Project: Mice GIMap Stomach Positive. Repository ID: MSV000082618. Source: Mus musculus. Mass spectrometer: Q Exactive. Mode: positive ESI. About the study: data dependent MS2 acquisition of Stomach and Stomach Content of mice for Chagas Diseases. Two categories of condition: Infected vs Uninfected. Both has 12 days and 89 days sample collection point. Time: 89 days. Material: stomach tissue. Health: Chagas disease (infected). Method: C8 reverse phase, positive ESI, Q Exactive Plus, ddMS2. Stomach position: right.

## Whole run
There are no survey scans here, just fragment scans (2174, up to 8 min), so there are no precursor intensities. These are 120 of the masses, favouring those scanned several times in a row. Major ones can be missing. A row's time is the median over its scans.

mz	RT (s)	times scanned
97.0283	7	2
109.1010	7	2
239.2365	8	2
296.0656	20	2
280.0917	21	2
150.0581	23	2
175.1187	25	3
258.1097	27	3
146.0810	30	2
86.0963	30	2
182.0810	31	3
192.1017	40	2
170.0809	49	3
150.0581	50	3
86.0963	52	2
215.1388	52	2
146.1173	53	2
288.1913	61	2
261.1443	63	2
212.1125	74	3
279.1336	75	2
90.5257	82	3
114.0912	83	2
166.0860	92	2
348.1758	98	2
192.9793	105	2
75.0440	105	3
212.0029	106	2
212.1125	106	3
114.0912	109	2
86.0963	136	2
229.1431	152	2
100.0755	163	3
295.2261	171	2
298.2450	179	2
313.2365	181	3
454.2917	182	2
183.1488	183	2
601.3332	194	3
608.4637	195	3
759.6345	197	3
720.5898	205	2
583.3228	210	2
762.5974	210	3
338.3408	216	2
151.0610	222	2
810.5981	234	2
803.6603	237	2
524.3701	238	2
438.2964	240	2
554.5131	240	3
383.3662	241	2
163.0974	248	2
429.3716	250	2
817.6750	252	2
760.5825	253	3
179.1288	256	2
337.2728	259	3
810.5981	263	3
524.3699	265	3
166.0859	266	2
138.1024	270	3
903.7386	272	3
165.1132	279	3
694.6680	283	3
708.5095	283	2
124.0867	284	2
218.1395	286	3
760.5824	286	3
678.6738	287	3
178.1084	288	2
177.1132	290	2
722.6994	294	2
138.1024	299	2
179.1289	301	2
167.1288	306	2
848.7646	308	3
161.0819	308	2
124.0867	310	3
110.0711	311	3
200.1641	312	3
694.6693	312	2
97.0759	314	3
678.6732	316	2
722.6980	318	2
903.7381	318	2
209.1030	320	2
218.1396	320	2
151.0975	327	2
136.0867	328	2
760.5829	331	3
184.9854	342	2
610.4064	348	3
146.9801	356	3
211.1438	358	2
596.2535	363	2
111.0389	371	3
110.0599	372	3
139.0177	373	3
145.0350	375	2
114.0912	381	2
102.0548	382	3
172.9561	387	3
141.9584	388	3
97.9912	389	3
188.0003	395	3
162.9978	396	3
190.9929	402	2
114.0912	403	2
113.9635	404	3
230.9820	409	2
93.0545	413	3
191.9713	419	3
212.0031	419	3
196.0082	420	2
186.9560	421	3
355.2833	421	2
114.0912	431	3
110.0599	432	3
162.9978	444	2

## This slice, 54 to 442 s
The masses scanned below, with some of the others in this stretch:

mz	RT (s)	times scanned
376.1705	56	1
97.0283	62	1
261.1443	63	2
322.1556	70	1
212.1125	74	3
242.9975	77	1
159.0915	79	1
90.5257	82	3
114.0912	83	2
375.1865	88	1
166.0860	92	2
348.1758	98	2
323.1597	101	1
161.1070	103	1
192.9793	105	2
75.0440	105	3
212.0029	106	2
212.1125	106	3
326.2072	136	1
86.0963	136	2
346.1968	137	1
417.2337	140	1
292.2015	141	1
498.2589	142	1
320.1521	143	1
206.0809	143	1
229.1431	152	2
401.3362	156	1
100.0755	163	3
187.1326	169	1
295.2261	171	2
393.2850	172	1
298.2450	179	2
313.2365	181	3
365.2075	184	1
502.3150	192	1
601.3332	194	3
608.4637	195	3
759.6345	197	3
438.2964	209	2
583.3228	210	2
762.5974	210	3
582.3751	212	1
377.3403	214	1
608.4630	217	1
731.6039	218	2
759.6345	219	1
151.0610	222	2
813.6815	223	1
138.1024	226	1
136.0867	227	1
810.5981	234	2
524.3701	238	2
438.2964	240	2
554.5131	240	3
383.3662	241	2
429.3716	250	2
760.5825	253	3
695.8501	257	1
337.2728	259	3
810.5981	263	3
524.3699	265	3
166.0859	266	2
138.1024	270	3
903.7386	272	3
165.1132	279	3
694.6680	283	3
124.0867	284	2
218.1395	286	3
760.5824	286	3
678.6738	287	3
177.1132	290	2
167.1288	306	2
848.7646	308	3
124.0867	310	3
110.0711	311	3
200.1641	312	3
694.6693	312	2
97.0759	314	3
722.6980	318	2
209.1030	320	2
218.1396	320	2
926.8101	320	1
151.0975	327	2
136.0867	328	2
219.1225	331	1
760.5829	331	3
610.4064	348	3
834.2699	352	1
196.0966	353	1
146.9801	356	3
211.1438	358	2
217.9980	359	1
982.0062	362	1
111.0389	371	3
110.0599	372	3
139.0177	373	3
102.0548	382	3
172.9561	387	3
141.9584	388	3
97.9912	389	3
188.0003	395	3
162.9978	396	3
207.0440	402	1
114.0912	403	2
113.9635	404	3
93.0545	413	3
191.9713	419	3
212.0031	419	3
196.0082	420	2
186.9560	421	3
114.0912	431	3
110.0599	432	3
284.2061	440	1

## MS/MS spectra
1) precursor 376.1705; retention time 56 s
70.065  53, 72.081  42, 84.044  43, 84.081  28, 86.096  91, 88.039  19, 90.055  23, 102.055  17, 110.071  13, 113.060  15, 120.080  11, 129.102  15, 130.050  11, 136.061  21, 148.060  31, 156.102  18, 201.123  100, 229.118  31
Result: C15H26N3O8+; most likely C15H25N3O8 as [M+H]+. No structure assigned.
Peak formulas, by exact mass: 70.065 C4H8N+; 72.081 C4H10N+; 84.044 C4H6NO+; 84.081 C5H10N+; 86.096 C5H12N+; 88.039 C3H6NO2+; 90.055 C3H8NO2+; 102.055 C4H8NO2+; 110.071 C5H8N3+; 113.060 C6H9O2+; 120.080 C8H10N+; 129.102 C6H13N2O+; 130.050 C5H8NO3+; 148.060 C5H10NO4+; 156.102 C8H14NO2+; 201.123 C9H17N2O3+; 229.118 C10H17N2O4+
Chance of each structure for C15H25N3O8 [M+H]+: Asp-Ile-Glu, CCC(C)C(NC(=O)C(N)CC(=O)O)C(=O)NC(CCC(=O)O)C(=O)O (7%); Asp-Leu-Glu, CC(C)CC(NC(=O)C(N)CC(=O)O)C(=O)NC(CCC(=O)O)C(=O)O (5%); not listed (88%)

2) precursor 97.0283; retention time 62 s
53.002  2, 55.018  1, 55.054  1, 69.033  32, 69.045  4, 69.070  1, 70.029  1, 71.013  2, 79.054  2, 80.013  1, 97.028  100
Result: C5H5O2+; most likely C5H4O2 as [M+H]+. No structure assigned.
Peak formulas, by exact mass: 53.002 C3HO+; 55.018 C3H3O+; 69.033 C4H5O+; 71.013 C3H3O2+; 97.028 C5H5O2+ precursor
Chance of each structure for C5H4O2 [M+H]+: 4-Pyrone, O=c1ccocc1 (14%); 4-Cyclopentene-1,3-dione, O=C1C=CC(=O)C1 (4%); 2-Pyrone, O=c1cccco1 (4%); C#CC(=O)C=CO (in silico) (3%); not listed (75%)

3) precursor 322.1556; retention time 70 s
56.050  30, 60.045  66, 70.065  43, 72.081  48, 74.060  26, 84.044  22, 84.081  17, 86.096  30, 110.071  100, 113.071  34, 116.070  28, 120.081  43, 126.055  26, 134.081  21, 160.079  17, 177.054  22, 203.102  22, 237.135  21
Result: C16H21FN3O3+ fits the precursor's mass; [M+H]+ of C16H20FN3O3. Structure not assigned.
Peak formulas, by exact mass: 56.050 C3H6N+; 60.045 C2H6NO+; 70.065 C4H8N+; 72.081 C4H10N+; 74.060 C3H8NO+; 84.044 C4H6NO+; 84.081 C5H10N+; 86.096 C5H12N+; 110.071 C5H8N3+; 113.071 C5H9N2O+; 116.070 C5H10NO2+; 120.081 C8H10N+; 134.081 C5H12NO3+; 177.054 C10H9O3+; 237.135 C13H19NO3+•

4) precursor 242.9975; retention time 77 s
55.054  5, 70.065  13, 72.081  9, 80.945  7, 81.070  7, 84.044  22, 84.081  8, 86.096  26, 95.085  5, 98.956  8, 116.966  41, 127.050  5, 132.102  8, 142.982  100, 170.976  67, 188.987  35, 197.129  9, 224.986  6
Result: No formula scored well. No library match.

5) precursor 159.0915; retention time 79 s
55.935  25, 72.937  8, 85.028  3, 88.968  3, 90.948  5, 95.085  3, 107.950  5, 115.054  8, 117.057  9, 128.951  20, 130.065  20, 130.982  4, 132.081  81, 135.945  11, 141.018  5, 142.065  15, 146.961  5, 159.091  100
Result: The ion is C10H11N2+.
Peak formulas, by exact mass: 115.054 C9H7+; 117.057 C8H7N+•; 130.065 C9H8N+; 132.081 C9H10N+; 142.065 C10H8N+; 159.091 C10H11N2+ precursor
Chance of each structure for C10H12N2O [M+H-H2O]+: 2-amino-1-(1H-indol-3-yl)ethanol, NCC(O)c1c[nH]c2ccccc12 (11%); not listed (89%)

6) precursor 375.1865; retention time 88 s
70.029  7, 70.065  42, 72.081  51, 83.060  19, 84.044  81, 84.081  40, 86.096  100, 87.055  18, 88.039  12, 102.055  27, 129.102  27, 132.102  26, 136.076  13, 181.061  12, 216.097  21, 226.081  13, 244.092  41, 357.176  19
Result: C15H27N4O7+; most likely C15H26N4O7 as [M+H]+. No structure assigned.
Peak formulas, by exact mass: 70.029 C3H4NO+; 70.065 C4H8N+; 72.081 C4H10N+; 83.060 C4H7N2+; 84.044 C4H6NO+; 84.081 C5H10N+; 86.096 C5H12N+; 87.055 C3H7N2O+; 88.039 C3H6NO2+; 102.055 C4H8NO2+; 129.102 C6H13N2O+; 132.102 C6H14NO2+; 136.076 C8H10NO+; 181.061 C8H9N2O3+; 216.097 C8H14N3O4+; 226.081 C9H12N3O4+; 244.092 C9H14N3O5+; 357.176 C15H25N4O6+
Chance of each structure for C15H26N4O7 [M+H]+: Gln-Asp-Ile, CCC(C)C(NC(=O)C(CC(=O)O)NC(=O)C(N)CCC(N)=O)C(=O)O (7%); Asn-Glu-Ile, CCC(C)C(NC(=O)C(CCC(=O)O)NC(=O)C(N)CC(N)=O)C(=O)O (3%); not listed (90%)

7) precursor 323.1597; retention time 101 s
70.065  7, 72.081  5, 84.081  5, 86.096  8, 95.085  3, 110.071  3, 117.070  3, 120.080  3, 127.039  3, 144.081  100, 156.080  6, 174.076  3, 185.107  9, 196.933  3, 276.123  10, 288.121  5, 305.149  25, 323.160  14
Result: C16H23N2O5+; most likely C16H22N2O5 as [M+H]+. No structure assigned.
Peak formulas, by exact mass: 70.065 C4H8N+; 72.081 C4H10N+; 84.081 C5H10N+; 86.096 C5H12N+; 144.081 C10H10N+; 156.080 C11H10N+; 185.107 C12H13N2+; 276.123 C15H18NO4+; 305.149 C16H21N2O4+; 323.160 C16H23N2O5+ precursor

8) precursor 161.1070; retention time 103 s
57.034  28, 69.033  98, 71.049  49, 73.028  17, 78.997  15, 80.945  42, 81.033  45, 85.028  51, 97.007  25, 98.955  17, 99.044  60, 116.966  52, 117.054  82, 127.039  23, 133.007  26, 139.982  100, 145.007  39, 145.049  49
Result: No formula scored well. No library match.

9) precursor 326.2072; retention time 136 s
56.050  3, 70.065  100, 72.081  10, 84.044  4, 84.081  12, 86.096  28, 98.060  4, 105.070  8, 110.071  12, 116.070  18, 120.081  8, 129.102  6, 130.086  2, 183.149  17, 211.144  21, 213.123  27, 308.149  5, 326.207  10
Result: Tentatively Ile-Pro-Pro, CCC(C)C(N)C(=O)N1CCCC1C(=O)N1CCCC1C(=O)O or a related isomer (C16H27N3O4, [M+H]+).
Peak formulas, by exact mass: 70.065 C4H8N+; 72.081 C4H10N+; 84.081 C5H10N+; 86.096 C5H12N+; 105.070 C8H9+; 110.071 C5H8N3+; 116.070 C5H10NO2+; 120.081 C8H10N+; 129.102 C6H13N2O+; 183.149 C10H19N2O+; 211.144 C11H19N2O2+; 213.123 C10H17N2O3+; 326.207 C16H28N3O4+ precursor

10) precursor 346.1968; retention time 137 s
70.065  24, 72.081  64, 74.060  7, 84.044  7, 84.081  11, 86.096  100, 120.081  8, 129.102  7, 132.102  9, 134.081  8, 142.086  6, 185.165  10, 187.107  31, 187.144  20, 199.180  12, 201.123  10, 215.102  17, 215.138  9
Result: C15H28N3O6+; most likely C15H27N3O6 as [M+H]+. No structure assigned. Likely class: Polypeptides.
Peak formulas, by exact mass: 70.065 C4H8N+; 72.081 C4H10N+; 74.060 C3H8NO+; 84.044 C4H6NO+; 84.081 C5H10N+; 86.096 C5H12N+; 120.081 C8H10N+; 129.102 C6H13N2O+; 132.102 C6H14NO2+; 134.081 C5H12NO3+; 142.086 C7H12NO2+; 185.165 C10H21N2O+; 187.107 C8H15N2O3+; 187.144 C9H19N2O2+; 199.180 C11H23N2O+; 201.123 C9H17N2O3+; 215.102 C9H15N2O4+; 215.138 C10H19N2O3+
Chance of each structure for C15H27N3O6 [M+H]+: Val-Asp-Ile, CCC(C)C(NC(=O)C(CC(=O)O)NC(=O)C(N)C(C)C)C(=O)O (16%); not listed (84%)

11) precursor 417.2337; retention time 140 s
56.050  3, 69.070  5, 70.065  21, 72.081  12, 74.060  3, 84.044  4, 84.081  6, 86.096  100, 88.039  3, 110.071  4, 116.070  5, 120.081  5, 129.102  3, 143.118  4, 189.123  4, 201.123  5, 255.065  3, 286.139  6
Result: C18H33N4O7+; most likely C18H32N4O7 as [M+H]+. No structure assigned.
Peak formulas, by exact mass: 69.070 C5H9+; 70.065 C4H8N+; 72.081 C4H10N+; 84.081 C5H10N+; 86.096 C5H12N+; 110.071 C5H8N3+; 116.070 C5H10NO2+; 120.081 C8H10N+; 143.118 C7H15N2O+; 201.123 C9H17N2O3+; 286.139 C12H20N3O5+

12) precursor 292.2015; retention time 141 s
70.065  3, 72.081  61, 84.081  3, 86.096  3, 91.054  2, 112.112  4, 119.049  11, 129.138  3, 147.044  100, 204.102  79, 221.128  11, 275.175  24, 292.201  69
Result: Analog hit: a known compound | NCCCCNCCCNC(=O)C=Cc1ccccc1 | [M+H]+ | delta +15.9949 | +O. That gives C16H25N3O2 ([M+H]+). Likely change: an extra oxygen (hydroxylated or oxidized form). The scaffold is a hypothesis.
Peak formulas, by exact mass: 72.081 C4H10N+; 112.112 C7H14N+; 119.049 C8H7O+; 147.044 C9H7O2+; 204.102 C12H14NO2+; 221.128 C12H17N2O2+; 275.175 C16H23N2O2+; 292.201 C16H26N3O2+ precursor

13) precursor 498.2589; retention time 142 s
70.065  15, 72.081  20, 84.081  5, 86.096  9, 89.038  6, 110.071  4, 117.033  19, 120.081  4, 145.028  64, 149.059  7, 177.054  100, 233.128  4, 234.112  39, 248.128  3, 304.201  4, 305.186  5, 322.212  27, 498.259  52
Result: [M+H]+ of C27H35N3O6. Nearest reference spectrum Di-feruloyl-spermidine, COc1cc(C=CC(=O)NCCCCNCCCNC(=O)C=Cc2ccc(O)c(OC)c2)ccc1O; the fit is partial, so an isomer is as likely.
Peak formulas, by exact mass: 145.028 C9H5O2+; 177.054 C10H9O3+; 234.112 C13H16NO3+; 305.186 C17H25N2O3+; 322.212 C17H28N3O3+; 498.259 C27H36N3O6+ precursor

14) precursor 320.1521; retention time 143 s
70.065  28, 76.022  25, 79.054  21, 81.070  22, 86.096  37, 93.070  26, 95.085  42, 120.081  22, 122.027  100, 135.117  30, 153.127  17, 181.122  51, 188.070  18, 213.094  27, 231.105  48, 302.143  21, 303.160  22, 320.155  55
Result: Losses from the precursor: H2O to 302.143. Tentative formulas, best first: C14H26NO5S+ 0.90. If right, neutral C14H25NO5S, [M+H]+. If C14H26NO5S+: assigned ions: 302.143 C14H24NO4S+, 231.105 C11H19O3S+, 213.094 C11H17O2S+, 188.070 C11H10NO2+, 181.122 C11H17O2+, 153.127 C10H17O+, 135.117 C10H15+, 122.027 C3H8NO2S+, 120.081 C8H10N+, 95.085 C7H11+, 93.070 C7H9+, 86.096 C5H12N+, 81.070 C6H9+, 79.054 C6H7+, 76.022 C2H6NS+, 70.065 C4H8N+. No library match.

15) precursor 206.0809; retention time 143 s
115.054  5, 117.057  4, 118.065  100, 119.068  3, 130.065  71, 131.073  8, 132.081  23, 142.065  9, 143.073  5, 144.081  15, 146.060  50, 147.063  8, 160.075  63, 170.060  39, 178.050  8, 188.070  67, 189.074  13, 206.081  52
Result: Neutral formula C11H11NO3 ([M+H]+); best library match Indolelactic acid, SMILES O=C(O)C(O)Cc1c[nH]c2ccccc12.
Peak formulas, by exact mass: 115.054 C9H7+; 118.065 C8H8N+ (*c1c[nH]c2ccccc12); 130.065 C9H8N+ indolylmethyl (quinolinium); 132.081 C9H10N+ (*Cc1c[nH]c2ccccc12); 142.065 C10H8N+; 144.081 C10H10N+; 146.060 C9H8NO+; 160.075 C10H10NO+; 170.060 C11H8NO+; 188.070 C11H10NO2+; 206.081 C11H12NO3+ precursor

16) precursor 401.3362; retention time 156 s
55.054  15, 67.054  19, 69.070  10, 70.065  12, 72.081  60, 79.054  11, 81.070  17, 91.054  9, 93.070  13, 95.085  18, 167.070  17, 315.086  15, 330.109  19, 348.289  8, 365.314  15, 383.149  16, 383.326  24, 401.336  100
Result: C22H45N2O4+; most likely C22H44N2O4 as [M+H]+. No structure assigned.
Peak formulas, by exact mass: 55.054 C4H7+; 67.054 C5H7+; 69.070 C5H9+; 70.065 C4H8N+; 72.081 C4H10N+; 79.054 C6H7+; 81.070 C6H9+; 91.054 C7H7+; 93.070 C7H9+; 95.085 C7H11+; 167.070 C9H11O3+; 348.289 C22H38NO2+; 383.326 C22H43N2O3+; 401.336 C22H45N2O4+ precursor

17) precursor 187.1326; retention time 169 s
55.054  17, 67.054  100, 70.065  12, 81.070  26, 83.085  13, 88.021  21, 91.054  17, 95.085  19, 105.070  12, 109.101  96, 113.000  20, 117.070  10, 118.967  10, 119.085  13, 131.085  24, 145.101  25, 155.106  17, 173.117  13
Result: Losses from the precursor: CH4O to 155.106. By mass alone: 173.117 C9H17O3+, 155.106 C9H15O2+, 109.101 C8H13+, 95.085 C7H11+, 83.085 C6H11+, 81.070 C6H9+, 67.054 C5H7+, 55.054 C4H7+. No formula scored well. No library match.

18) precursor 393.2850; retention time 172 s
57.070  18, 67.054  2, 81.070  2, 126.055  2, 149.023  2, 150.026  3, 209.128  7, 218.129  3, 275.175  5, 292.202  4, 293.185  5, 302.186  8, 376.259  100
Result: Tentatively CC(C)(C)C(=O)Nc1cc(NC(=O)C(C)(C)C)cc(NC(=O)C(C)(C)C)c1 (C21H33N3O3, [M+NH4]+).
Peak formulas, by exact mass: 57.070 C4H9+; 209.128 C11H17N2O2+; 275.175 C16H23N2O2+; 293.185 C16H25N2O3+; 376.259 C21H34N3O3+
Chance of each structure for C21H33N3O3 [M+NH4]+: CC(C)(C)C(=O)Nc1cc(NC(=O)C(C)(C)C)cc(NC(=O)C(C)(C)C)c1 (59%); not listed (41%)

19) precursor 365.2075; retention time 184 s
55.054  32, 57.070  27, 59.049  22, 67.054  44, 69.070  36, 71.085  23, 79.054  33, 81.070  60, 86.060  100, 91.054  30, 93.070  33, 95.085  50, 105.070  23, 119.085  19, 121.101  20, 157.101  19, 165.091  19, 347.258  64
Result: By mass alone: 157.101 C12H13+, 121.101 C9H13+, 119.085 C9H11+, 105.070 C8H9+, 95.085 C7H11+, 93.070 C7H9+, 91.054 C7H7+, 86.060 C4H8NO+, 81.070 C6H9+, 79.054 C6H7+, 71.085 C5H11+, 69.070 C5H9+, 67.054 C5H7+, 59.049 C3H7O+, 57.070 C4H9+, 55.054 C4H7+. Often a marker: 91.054 (benzyl or tropylium); isomers are possible. No formula scored well. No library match.

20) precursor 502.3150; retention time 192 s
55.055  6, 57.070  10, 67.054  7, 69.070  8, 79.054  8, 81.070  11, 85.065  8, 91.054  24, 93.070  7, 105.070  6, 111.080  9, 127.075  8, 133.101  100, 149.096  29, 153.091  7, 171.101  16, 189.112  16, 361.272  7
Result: [M+NH4]+ of C29H40O6, probably CCCc1ccc(C2OC(C(O)CO)C3OC(c4ccc(CCC)cc4)OC(CCC)C3O2)cc1.
Peak formulas, by exact mass: 55.055 C4H7+; 57.070 C4H9+; 67.054 C5H7+; 69.070 C5H9+; 79.054 C6H7+; 81.070 C6H9+; 85.065 C5H9O+; 91.054 C7H7+ benzyl/tropylium; 93.070 C7H9+; 105.070 C8H9+; 111.080 C7H11O+; 127.075 C7H11O2+; 133.101 C10H13+; 149.096 C10H13O+; 153.091 C9H13O2+; 171.101 C9H15O3+; 189.112 C9H17O4+; 361.272 C23H37O3+
Chance of each structure for C29H40O6 [M+NH4]+: CCCc1ccc(C2OC(C(O)CO)C3OC(c4ccc(CCC)cc4)OC(CCC)C3O2)cc1 (80%); not listed (20%)

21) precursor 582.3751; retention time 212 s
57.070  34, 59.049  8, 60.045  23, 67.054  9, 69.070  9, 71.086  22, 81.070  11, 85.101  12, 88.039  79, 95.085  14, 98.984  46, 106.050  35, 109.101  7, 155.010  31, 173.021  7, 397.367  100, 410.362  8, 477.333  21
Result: [M+H]+ of LPS 22:0, C28H56NO9P.
Peak formulas, by exact mass: 57.070 C4H9+; 59.049 C3H7O+; 60.045 C2H6NO+; 67.054 C5H7+; 69.070 C5H9+; 71.086 C5H11+; 81.070 C6H9+; 85.101 C6H13+; 88.039 C3H6NO2+; 95.085 C7H11+; 98.984 H4O4P+; 106.050 C3H8NO3+; 109.101 C8H13+; 155.010 C3H8O5P+; 173.021 C3H10O6P+; 397.367 C25H49O3+; 410.362 C25H48NO3+; 477.333 C25H50O6P+

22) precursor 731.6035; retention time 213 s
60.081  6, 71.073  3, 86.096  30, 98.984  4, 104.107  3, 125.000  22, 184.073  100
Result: sphingomyelin; SM 36:1;O2; C41H83N2O6P; [M+H]+.
Peak formulas, by exact mass: 60.081 C3H10N+; 86.096 C5H12N+; 125.000 C2H6O4P+; 184.073 C5H15NO4P+

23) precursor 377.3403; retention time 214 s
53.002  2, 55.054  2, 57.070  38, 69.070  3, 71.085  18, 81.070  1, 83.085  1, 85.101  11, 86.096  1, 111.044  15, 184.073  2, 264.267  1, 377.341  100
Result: The ion is C25H45O2+. Likely class: Phenols.
Peak formulas, by exact mass: 53.002 C3HO+; 55.054 C4H7+; 57.070 C4H9+; 69.070 C5H9+; 71.085 C5H11+; 85.101 C6H13+; 111.044 C6H7O2+; 377.341 C25H45O2+ precursor

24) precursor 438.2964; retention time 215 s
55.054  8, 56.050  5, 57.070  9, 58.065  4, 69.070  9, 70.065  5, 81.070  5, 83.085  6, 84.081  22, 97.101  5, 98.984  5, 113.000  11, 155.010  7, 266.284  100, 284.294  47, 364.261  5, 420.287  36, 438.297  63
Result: [M+H]+ of C21H44NO6P. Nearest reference: LPE O-16:1; the fit is partial.
Peak formulas, by exact mass: 81.070 C6H9+; 83.085 C6H11+; 84.081 C5H10N+; 97.101 C7H13+; 98.984 H4O4P+; 155.010 C3H8O5P+; 266.284 C18H36N+; 284.294 C18H38NO+; 364.261 C18H39NO4P+; 420.287 C21H43NO5P+; 438.297 C21H45NO6P+ precursor

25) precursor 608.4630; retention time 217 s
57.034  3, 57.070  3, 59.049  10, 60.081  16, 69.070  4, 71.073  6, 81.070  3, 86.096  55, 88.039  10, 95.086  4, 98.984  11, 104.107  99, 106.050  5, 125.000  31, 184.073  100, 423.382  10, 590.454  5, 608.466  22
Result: Lipid: LPC 24:0 (C32H66NO7P, [M+H]+). The spectrum gives chain length, not branching or attachment site.
Peak formulas, by exact mass: 59.049 C3H7O+; 60.081 C3H10N+; 86.096 C5H12N+; 88.039 C3H6NO2+; 98.984 H4O4P+; 104.107 C5H14NO+; 106.050 C3H8NO3+; 125.000 C2H6O4P+; 184.073 C5H15NO4P+; 423.382 C27H51O3+; 590.454 C32H65NO6P+; 608.466 C32H67NO7P+ precursor

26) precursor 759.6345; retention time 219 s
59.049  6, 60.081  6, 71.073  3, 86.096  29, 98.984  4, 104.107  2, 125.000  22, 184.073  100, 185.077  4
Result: Fragments are those of a sphingomyelin. Mass fits SM 38:1;O2, C43H87N2O6P, as [M+H]+. Only the total of carbons and double bonds is known.
Peak formulas, by exact mass: 59.049 C3H7O+; 60.081 C3H10N+; 86.096 C5H12N+; 125.000 C2H6O4P+; 184.073 C5H15NO4P+

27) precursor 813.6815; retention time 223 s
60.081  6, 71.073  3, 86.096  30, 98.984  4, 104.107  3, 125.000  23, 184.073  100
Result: sphingomyelin; SM 42:2;O2; C47H93N2O6P; [M+H]+.
Peak formulas, by exact mass: 60.081 C3H10N+; 86.096 C5H12N+; 125.000 C2H6O4P+; 184.073 C5H15NO4P+

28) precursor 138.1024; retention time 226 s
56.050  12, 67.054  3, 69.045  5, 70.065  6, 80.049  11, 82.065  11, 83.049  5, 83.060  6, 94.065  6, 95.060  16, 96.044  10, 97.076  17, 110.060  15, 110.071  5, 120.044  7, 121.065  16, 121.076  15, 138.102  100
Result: The ion is C7H12N3+.
Peak formulas, by exact mass: 56.050 C3H6N+; 67.054 C5H7+; 69.045 C3H5N2+; 70.065 C4H8N+; 80.049 C5H6N+; 82.065 C5H8N+; 83.060 C4H7N2+; 94.065 C6H8N+; 95.060 C5H7N2+; 97.076 C5H9N2+; 110.071 C5H8N3+; 121.076 C7H9N2+; 138.102 C7H12N3+ precursor

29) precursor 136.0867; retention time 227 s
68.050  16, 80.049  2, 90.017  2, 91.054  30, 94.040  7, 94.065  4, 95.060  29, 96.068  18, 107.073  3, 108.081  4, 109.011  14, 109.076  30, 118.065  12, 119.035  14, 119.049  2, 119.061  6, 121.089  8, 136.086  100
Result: The ion is C7H10N3+.
Peak formulas, by exact mass: 68.050 C4H6N+; 80.049 C5H6N+; 94.040 C4H4N3+; 94.065 C6H8N+; 95.060 C5H7N2+; 109.076 C6H9N2+; 119.061 C7H7N2+; 136.086 C7H10N3+ precursor

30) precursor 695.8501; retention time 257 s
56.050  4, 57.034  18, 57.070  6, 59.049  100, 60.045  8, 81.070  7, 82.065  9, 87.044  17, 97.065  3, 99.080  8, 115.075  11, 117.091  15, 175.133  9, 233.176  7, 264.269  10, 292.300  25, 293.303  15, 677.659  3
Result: By mass alone: 117.091 C6H13O2+, 115.075 C6H11O2+, 99.080 C6H11O+, 87.044 C4H7O2+, 82.065 C5H8N+, 81.070 C6H9+, 60.045 C2H6NO+, 59.049 C3H7O+, 57.070 C4H9+, 57.034 C3H5O+. No formula scored well. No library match.

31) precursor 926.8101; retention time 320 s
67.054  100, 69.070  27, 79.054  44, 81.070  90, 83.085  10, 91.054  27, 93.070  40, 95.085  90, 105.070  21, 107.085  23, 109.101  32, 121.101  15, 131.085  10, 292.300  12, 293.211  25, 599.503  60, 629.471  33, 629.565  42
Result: C59H108NO6+; most likely C59H104O6 as [M+NH4]+. No structure assigned.
Peak formulas, by exact mass: 67.054 C5H7+; 69.070 C5H9+; 79.054 C6H7+; 81.070 C6H9+; 83.085 C6H11+; 91.054 C7H7+; 93.070 C7H9+; 95.085 C7H11+; 105.070 C8H9+; 107.085 C8H11+; 109.101 C8H13+; 121.101 C9H13+; 131.085 C10H11+; 292.300 C20H38N+; 293.211 C18H29O3+; 599.503 C39H67O4+

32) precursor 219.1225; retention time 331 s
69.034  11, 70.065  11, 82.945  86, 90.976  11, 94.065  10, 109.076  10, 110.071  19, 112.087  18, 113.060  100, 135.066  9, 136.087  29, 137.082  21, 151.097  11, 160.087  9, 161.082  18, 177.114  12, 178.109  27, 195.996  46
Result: By mass alone: 161.082 C8H9N4+, 151.097 C7H11N4+, 137.082 C6H9N4+, 136.087 C7H10N3+, 135.066 C6H7N4+, 113.060 C6H9O2+, 112.087 C5H10N3+, 110.071 C5H8N3+, 109.076 C6H9N2+, 94.065 C6H8N+, 70.065 C4H8N+, 69.034 C4H5O+. Often a marker: 110.071 (histidine immonium); isomers are possible. No formula scored well. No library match.

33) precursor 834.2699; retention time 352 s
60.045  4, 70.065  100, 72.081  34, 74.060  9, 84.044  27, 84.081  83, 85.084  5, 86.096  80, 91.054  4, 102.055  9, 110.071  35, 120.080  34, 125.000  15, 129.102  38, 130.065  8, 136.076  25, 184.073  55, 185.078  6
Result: By mass alone: 136.076 C8H10NO+, 130.065 C9H8N+, 129.102 C6H13N2O+, 120.080 C8H10N+, 110.071 C5H8N3+, 102.055 C4H8NO2+, 86.096 C5H12N+, 84.081 C5H10N+, 84.044 C4H6NO+, 74.060 C3H8NO+, 72.081 C4H10N+, 70.065 C4H8N+. Often a marker: 136.076 (tyrosine immonium), 120.080 (phenylalanine immonium), 110.071 (histidine immonium); isomers are possible. No formula scored well. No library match.

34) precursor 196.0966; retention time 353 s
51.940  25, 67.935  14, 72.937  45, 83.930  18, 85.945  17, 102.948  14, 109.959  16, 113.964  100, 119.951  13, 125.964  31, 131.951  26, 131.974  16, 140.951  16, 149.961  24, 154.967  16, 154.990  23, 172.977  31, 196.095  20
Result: Tentative composition C10H14NO3+. Some main peaks are unassigned, so the spectrum may be mixed.

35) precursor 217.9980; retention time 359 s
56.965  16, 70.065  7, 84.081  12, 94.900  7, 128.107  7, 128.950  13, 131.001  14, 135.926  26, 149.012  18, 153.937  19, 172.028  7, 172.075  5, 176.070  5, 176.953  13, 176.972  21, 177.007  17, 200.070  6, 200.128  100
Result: Probably not a sample metabolite as such: iron adduct ion, FeC5H10N2O4+.

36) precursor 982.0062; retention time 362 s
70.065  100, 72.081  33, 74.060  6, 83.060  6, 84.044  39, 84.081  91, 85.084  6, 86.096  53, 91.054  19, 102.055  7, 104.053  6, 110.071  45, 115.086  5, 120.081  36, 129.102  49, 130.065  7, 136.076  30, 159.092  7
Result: By mass alone: 136.076 C8H10NO+, 130.065 C9H8N+, 129.102 C6H13N2O+, 120.081 C8H10N+, 115.086 C5H11N2O+, 110.071 C5H8N3+, 102.055 C4H8NO2+, 91.054 C7H7+, 86.096 C5H12N+, 84.081 C5H10N+, 84.044 C4H6NO+, 83.060 C4H7N2+, 74.060 C3H8NO+, 72.081 C4H10N+, 70.065 C4H8N+. Often a marker: 136.076 (tyrosine immonium), 120.081 (phenylalanine immonium), 110.071 (histidine immonium); isomers are possible. No formula scored well. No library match.

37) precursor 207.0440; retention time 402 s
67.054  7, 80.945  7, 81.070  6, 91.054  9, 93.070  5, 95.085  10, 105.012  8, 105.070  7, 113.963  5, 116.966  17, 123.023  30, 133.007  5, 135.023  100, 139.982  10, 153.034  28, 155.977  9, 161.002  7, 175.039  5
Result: By mass alone: 67.054 C5H7+. No formula scored well. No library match.

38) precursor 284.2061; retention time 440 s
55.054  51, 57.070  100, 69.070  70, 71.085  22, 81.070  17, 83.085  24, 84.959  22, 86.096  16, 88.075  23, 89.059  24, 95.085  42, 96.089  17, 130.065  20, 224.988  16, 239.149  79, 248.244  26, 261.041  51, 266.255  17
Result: Tentative composition C12H30NO6+. This spectrum alone may not be enough to confirm it.
Peak formulas, by exact mass: 55.054 C4H7+; 57.070 C4H9+; 69.070 C5H9+; 71.085 C5H11+; 81.070 C6H9+; 83.085 C6H11+; 89.059 C4H9O2+; 95.085 C7H11+; 239.149 C10H23O6+

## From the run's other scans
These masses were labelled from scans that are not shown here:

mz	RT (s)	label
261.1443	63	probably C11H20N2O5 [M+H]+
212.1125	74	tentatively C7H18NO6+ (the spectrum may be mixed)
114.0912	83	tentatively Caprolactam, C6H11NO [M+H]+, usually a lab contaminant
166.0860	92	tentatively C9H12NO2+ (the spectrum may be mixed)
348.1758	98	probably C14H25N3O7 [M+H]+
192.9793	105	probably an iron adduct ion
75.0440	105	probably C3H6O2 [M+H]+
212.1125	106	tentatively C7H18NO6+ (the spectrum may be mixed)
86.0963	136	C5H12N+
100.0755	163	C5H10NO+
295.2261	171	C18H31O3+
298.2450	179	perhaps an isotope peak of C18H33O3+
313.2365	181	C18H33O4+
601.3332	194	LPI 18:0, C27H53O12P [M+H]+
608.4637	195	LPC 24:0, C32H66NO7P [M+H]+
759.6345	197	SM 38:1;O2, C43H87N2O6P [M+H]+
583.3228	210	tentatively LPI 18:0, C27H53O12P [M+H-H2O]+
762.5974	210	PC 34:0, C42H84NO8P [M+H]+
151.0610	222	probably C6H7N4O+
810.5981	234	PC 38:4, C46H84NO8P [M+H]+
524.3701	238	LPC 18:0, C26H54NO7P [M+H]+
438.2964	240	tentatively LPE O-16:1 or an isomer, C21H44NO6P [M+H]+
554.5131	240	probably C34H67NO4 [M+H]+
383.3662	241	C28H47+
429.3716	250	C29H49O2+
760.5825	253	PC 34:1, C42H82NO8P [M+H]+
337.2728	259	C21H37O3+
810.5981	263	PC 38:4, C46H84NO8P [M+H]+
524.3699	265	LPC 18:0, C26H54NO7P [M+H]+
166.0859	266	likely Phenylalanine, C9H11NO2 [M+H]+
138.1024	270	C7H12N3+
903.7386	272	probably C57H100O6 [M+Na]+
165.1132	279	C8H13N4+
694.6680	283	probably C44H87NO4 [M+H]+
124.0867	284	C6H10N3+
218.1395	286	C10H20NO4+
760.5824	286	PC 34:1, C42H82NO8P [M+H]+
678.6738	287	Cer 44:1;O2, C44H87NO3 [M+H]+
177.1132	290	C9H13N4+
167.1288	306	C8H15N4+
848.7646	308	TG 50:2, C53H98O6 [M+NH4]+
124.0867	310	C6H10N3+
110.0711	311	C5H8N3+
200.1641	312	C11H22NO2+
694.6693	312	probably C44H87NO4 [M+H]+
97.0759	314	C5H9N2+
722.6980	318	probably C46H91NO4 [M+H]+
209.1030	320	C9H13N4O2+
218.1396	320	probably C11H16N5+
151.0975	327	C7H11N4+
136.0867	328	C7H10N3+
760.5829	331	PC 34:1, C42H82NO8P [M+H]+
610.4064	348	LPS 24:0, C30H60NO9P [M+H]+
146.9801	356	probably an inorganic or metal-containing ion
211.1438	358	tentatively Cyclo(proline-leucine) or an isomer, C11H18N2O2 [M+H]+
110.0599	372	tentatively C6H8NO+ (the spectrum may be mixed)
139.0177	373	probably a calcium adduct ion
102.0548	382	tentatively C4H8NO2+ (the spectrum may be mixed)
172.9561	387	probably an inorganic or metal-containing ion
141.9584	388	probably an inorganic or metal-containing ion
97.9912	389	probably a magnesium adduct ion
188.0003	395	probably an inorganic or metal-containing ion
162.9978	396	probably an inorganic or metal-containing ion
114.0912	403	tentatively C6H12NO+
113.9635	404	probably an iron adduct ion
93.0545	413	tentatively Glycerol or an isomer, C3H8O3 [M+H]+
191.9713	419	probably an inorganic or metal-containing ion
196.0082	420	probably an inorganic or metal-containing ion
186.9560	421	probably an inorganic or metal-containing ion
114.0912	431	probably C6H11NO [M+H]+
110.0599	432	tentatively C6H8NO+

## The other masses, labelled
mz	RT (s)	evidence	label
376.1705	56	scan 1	probably C15H25N3O8 [M+H]+
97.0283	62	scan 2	probably C5H4O2 [M+H]+
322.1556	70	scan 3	probably C16H20FN3O3 [M+H]+
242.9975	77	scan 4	unknown
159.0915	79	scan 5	C10H11N2+
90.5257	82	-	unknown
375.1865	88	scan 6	probably C15H26N4O7 [M+H]+
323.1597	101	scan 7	probably C16H22N2O5 [M+H]+
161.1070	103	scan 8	unknown
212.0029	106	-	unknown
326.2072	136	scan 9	tentatively Ile-Pro-Pro or an isomer, C16H27N3O4 [M+H]+
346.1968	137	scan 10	probably C15H27N3O6 [M+H]+
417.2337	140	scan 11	probably C18H32N4O7 [M+H]+
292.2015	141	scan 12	probably C16H25N3O2 [M+H]+
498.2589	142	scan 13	tentatively Di-feruloyl-spermidine or an isomer, C27H35N3O6 [M+H]+
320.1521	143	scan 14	unknown
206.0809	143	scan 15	putatively Indolelactic acid, C11H11NO3 [M+H]+
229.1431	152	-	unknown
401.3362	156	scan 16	probably C22H44N2O4 [M+H]+
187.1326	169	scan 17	unknown
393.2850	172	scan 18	tentatively CC(C)(C)C(=O)Nc1cc(NC(=O)C(C)(C)C)cc(NC(=O)C(C)(C)C)c1, C21H33N3O3 [M+NH4]+, usually a lab contaminant
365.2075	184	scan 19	unknown
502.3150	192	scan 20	likely CCCc1ccc(C2OC(C(O)CO)C3OC(c4ccc(CCC)cc4)OC(CCC)C3O2)cc1, C29H40O6 [M+NH4]+
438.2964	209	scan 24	tentatively LPE O-16:1 or an isomer, C21H44NO6P [M+H]+
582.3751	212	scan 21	LPS 22:0, C28H56NO9P [M+H]+
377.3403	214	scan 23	C25H45O2+
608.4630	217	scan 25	LPC 24:0, C32H66NO7P [M+H]+
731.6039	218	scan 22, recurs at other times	SM 36:1;O2, C41H83N2O6P [M+H]+ (perhaps background, or a peak's tail)
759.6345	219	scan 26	SM 38:1;O2, C43H87N2O6P [M+H]+
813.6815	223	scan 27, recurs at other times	SM 42:2;O2, C47H93N2O6P [M+H]+ (perhaps background, or a peak's tail)
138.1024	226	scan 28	C7H12N3+
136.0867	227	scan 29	C7H10N3+
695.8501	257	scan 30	unknown
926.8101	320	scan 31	probably C59H104O6 [M+NH4]+
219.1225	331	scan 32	unknown
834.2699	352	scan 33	unknown
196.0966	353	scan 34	tentatively C10H14NO3+ (the spectrum may be mixed)
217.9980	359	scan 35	probably an iron adduct ion
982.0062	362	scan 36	unknown
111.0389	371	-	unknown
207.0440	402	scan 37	unknown
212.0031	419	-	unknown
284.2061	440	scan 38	tentatively C12H30NO6+